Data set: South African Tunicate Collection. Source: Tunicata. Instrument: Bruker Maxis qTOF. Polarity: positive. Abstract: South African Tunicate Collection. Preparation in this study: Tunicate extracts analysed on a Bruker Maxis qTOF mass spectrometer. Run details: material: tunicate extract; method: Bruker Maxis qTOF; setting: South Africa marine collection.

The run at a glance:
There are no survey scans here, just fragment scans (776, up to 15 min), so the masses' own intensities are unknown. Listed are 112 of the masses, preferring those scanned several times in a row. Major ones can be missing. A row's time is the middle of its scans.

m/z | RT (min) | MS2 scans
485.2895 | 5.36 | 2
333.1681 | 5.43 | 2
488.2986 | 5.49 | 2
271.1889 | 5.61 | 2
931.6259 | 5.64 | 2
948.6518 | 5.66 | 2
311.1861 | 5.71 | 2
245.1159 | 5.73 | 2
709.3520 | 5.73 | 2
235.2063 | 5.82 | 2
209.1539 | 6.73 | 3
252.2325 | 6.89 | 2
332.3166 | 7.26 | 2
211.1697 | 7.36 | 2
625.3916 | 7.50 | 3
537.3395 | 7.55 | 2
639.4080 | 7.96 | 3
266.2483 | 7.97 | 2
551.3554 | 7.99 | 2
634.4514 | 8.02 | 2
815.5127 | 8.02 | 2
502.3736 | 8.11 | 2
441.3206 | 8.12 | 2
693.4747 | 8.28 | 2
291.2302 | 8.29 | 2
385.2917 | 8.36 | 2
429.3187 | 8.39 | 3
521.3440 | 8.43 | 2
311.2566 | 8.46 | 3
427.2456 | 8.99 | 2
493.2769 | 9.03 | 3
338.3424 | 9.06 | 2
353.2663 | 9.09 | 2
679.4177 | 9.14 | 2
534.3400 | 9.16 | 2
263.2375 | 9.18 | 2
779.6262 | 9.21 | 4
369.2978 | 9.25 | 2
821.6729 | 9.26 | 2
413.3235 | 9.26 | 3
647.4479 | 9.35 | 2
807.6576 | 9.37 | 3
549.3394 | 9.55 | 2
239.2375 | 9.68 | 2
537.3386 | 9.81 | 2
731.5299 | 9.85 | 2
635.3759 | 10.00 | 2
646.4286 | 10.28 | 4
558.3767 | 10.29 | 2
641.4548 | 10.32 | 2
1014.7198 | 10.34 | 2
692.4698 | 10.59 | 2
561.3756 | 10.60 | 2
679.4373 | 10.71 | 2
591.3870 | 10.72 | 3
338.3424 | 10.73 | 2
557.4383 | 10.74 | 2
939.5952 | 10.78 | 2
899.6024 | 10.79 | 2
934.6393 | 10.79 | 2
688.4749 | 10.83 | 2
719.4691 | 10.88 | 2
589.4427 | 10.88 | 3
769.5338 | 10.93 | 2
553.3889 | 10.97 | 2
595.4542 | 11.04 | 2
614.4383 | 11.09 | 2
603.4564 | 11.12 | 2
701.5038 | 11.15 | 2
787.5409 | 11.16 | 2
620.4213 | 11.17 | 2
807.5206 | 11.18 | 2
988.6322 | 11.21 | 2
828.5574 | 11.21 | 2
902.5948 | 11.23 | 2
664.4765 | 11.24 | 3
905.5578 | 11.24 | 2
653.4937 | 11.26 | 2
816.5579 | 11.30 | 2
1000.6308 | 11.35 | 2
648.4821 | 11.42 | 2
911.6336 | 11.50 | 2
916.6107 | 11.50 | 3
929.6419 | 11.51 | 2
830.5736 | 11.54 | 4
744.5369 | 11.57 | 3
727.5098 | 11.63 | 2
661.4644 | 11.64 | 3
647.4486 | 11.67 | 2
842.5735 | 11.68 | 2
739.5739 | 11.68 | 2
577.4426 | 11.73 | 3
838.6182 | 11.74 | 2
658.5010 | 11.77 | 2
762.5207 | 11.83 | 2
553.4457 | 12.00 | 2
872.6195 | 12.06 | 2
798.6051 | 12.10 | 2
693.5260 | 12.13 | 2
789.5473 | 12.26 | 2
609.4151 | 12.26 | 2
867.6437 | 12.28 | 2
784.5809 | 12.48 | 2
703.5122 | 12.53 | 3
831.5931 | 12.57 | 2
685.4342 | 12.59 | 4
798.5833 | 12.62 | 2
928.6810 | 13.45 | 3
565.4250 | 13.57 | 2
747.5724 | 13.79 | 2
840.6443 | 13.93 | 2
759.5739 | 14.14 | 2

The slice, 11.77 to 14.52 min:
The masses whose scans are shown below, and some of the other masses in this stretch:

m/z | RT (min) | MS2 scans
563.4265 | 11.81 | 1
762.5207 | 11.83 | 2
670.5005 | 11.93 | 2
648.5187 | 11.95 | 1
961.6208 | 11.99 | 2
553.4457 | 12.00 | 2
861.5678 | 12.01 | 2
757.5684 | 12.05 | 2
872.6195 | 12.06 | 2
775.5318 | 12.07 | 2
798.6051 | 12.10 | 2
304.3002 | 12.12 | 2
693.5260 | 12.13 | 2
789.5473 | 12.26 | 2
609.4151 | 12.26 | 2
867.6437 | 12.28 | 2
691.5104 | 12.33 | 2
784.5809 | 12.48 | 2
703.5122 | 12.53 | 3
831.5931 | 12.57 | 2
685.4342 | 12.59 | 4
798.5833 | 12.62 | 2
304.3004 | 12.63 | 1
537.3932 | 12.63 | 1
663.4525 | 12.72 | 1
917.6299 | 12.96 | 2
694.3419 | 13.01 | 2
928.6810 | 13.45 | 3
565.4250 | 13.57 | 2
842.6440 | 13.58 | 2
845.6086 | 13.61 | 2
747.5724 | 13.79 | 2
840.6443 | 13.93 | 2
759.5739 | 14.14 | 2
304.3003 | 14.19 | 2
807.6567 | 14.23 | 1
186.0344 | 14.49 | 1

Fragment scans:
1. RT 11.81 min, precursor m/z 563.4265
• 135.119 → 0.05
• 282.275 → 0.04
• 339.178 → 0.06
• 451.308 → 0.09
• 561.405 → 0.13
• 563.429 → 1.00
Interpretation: Best ion formula, uncertain: C32H60NaO6+.

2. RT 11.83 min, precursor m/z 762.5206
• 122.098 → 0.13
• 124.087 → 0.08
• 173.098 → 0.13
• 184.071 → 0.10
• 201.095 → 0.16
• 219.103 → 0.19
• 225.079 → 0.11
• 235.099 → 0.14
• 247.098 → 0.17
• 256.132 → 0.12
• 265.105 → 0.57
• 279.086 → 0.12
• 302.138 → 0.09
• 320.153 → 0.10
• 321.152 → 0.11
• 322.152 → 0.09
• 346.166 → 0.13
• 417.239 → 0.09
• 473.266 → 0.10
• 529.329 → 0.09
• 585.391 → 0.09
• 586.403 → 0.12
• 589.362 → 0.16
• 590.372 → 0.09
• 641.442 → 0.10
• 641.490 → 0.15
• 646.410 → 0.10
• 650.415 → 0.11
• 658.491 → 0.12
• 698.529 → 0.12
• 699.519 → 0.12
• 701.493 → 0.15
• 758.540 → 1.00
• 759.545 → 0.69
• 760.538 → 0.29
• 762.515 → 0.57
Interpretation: Small ions: 122.098 C8H12N+. Formula: undetermined. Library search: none.

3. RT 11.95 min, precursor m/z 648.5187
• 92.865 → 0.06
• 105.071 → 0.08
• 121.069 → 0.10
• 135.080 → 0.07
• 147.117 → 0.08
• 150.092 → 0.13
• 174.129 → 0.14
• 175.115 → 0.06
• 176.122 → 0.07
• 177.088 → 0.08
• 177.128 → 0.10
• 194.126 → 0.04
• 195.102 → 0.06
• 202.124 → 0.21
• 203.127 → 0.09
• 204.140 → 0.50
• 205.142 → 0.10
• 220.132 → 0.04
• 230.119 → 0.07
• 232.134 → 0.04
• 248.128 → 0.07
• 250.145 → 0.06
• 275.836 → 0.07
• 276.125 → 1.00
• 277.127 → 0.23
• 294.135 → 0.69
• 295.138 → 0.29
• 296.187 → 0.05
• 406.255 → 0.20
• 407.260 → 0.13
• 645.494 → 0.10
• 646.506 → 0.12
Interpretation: Small ions: 174.129 C12H16N+, 147.117 C11H15+, 105.071 C8H9+. Formula: undetermined. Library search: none.

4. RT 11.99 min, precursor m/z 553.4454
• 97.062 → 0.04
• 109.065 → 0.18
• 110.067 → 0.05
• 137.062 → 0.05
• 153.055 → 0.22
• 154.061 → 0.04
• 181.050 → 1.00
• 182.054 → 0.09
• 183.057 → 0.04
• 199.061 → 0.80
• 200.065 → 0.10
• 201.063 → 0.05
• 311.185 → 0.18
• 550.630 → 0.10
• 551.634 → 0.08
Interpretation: Ion C33H61O6+, likely [M+H]+ of C33H60O6; structure open. Estimated probability 0.96.
Annotated peaks: 109.065 C7H9O+ | 153.055 C8H9O3+ | 181.050 C9H9O4+ | 199.061 C9H11O5+ | 311.185 C17H27O5+
Chance of each structure for C33H60O6 [M+H]+: tris(2-ethylhexyl) cyclohexane-1,2,4-tricarboxylate, CCCCC(CC)COC(=O)C1CCC(C(=O)OCC(CC)CCCC)C(C(=O)OCC(CC)CCCC)C1 (18%) | tris(2-ethylhexyl) cyclohexane-1,2,3-tricarboxylate, CCCCC(CC)COC(=O)C1CCCC(C(=O)OCC(CC)CCCC)C1C(=O)OCC(CC)CCCC (13%) | trioctyl cyclohexane-1,3,5-tricarboxylate, CCCCCCCCOC(=O)C1CC(C(=O)OCCCCCCCC)CC(C(=O)OCCCCCCCC)C1 (6%) | tris(2-ethylhexyl) cyclohexane-1,3,5-tricarboxylate, CCCCC(CC)COC(=O)C1CC(C(=O)OCC(CC)CCCC)CC(C(=O)OCC(CC)CCCC)C1 (4%) | tris(6-methylheptyl) cyclohexane-1,3,5-tricarboxylate, CC(C)CCCCCOC(=O)C1CC(C(=O)OCCCCCC(C)C)CC(C(=O)OCCCCCC(C)C)C1 (3%) | other (56%)

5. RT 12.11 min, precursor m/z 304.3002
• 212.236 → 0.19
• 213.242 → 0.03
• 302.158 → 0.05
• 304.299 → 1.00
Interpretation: Composition C21H38N+; not identified further. Estimated probability 1.00.
Annotated peaks: 212.236 C14H30N+ loss of C7H8 | 304.299 precursor

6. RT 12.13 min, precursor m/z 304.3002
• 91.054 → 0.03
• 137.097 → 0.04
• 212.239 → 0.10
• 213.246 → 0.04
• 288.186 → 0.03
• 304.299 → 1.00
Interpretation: Composition C21H38N+; not identified further. Estimated probability 1.00.
Annotated peaks: 91.054 C7H7+ | 212.239 C14H30N+ loss of C7H8 | 304.299 precursor

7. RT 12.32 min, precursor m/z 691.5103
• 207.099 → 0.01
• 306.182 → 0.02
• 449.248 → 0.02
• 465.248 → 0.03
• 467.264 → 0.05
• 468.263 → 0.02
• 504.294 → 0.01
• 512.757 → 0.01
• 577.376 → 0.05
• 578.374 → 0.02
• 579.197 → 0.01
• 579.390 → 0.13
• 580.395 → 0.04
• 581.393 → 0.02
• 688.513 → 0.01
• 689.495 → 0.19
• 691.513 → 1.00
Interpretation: Tentative formulas, best first: C39H72NaO8+ 0.16. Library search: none.

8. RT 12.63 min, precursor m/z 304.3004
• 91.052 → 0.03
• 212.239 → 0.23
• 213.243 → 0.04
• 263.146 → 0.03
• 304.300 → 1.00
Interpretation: [M]+ of C21H38N: Benzododecinium, CCCCCCCCCCCC[N+](C)(C)Cc1ccccc1, or an isomer much like it. Estimated probability 0.94.
Annotated peaks: 212.239 C14H30N+ loss of C7H8 | 304.300 precursor

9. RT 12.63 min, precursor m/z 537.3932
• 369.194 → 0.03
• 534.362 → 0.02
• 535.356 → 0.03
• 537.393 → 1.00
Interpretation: Best ion formula, uncertain: C35H53O4+.

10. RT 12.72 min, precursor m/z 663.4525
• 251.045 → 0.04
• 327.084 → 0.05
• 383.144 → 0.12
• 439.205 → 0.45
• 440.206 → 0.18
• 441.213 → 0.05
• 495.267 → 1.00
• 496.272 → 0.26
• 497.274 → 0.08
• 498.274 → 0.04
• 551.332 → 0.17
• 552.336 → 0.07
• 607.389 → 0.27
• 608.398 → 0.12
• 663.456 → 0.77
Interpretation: [M+H]+ of Tris(2,4-di-tert-butylphenyl)phosphate (C42H63O4P); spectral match. CC(C)(C)c1ccc(OP(=O)(Oc2ccc(C(C)(C)C)cc2C(C)(C)C)Oc2ccc(C(C)(C)C)cc2C(C)(C)C)c(C(C)(C)C)c1.
Annotated peaks: 383.144 C22H24O4P+ | 439.205 C26H32O4P+ | 495.267 C30H40O4P+ loss of C12H24 | 551.332 C34H48O4P+ loss of C8H16 | 607.389 C38H56O4P+ loss of C4H8 | 663.456 precursor

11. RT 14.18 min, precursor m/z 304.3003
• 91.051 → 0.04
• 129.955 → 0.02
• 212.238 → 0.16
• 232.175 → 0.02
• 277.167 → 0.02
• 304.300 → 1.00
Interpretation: Composition C21H38N+; not identified further. Estimated probability 1.00.
Annotated peaks: 212.238 C14H30N+ loss of C7H8 | 304.300 precursor

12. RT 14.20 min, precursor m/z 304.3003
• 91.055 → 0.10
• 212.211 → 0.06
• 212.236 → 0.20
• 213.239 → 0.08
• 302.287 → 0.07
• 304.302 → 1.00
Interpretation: Composition C21H38N+; not identified further. Estimated probability 1.00.
Annotated peaks: 91.055 C7H7+ | 212.236 C14H30N+ loss of C7H8 | 304.302 precursor

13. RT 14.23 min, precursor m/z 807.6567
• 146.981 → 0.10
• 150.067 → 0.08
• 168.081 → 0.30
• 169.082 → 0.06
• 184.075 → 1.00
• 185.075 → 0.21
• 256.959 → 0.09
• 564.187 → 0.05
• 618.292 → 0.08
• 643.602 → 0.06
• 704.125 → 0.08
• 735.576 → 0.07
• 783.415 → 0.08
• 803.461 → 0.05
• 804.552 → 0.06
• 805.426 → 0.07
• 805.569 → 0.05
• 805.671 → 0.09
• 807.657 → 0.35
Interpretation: Composition C44H92N2O8P+; not identified further. Estimated probability 0.94.
Annotated peaks: 168.081 C12H10N+ | 807.657 precursor

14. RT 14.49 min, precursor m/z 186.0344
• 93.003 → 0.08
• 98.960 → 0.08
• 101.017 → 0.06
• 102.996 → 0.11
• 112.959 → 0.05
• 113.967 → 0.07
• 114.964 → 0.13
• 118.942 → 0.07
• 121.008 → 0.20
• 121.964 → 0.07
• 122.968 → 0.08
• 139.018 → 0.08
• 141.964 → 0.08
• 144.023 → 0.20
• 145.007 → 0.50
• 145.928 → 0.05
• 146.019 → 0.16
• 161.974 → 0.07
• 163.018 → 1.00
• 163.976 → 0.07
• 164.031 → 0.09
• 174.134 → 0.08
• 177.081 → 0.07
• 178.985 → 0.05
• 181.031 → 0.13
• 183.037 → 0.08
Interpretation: Neutral losses: C2H2O to 144.023. Formula: undetermined. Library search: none.

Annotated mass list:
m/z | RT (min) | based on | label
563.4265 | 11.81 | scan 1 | tentatively C32H60NaO6+
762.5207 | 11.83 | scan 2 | unknown
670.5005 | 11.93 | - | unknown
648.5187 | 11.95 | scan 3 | unknown
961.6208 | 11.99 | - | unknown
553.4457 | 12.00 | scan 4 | probably C33H60O6 [M+H]+
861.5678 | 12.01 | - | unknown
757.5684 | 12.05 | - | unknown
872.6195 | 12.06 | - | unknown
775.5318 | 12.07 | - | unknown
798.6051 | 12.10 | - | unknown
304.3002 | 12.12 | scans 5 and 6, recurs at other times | C21H38N+ (perhaps background, or a peak's tail)
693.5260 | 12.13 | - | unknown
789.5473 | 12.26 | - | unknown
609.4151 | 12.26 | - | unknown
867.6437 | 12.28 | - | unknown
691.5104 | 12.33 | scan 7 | unknown
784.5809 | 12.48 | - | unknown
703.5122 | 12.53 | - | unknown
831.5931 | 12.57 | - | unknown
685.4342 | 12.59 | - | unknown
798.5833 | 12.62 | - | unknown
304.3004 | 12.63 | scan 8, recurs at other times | Benzododecinium or an isomer, C21H38N [M]+, usually a lab contaminant (perhaps background, or a peak's tail)
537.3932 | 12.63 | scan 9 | tentatively C35H53O4+
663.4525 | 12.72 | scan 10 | putatively Tris(2,4-di-tert-butylphenyl)phosphate, C42H63O4P [M+H]+, usually a lab contaminant
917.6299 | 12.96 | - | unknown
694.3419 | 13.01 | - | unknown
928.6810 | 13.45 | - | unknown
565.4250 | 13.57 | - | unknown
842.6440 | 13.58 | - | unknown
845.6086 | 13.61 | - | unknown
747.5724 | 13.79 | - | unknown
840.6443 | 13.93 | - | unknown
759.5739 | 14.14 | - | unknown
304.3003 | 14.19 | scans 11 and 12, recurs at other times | C21H38N+ (perhaps background, or a peak's tail)
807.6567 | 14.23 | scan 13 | C44H92N2O8P+
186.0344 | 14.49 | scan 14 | unknown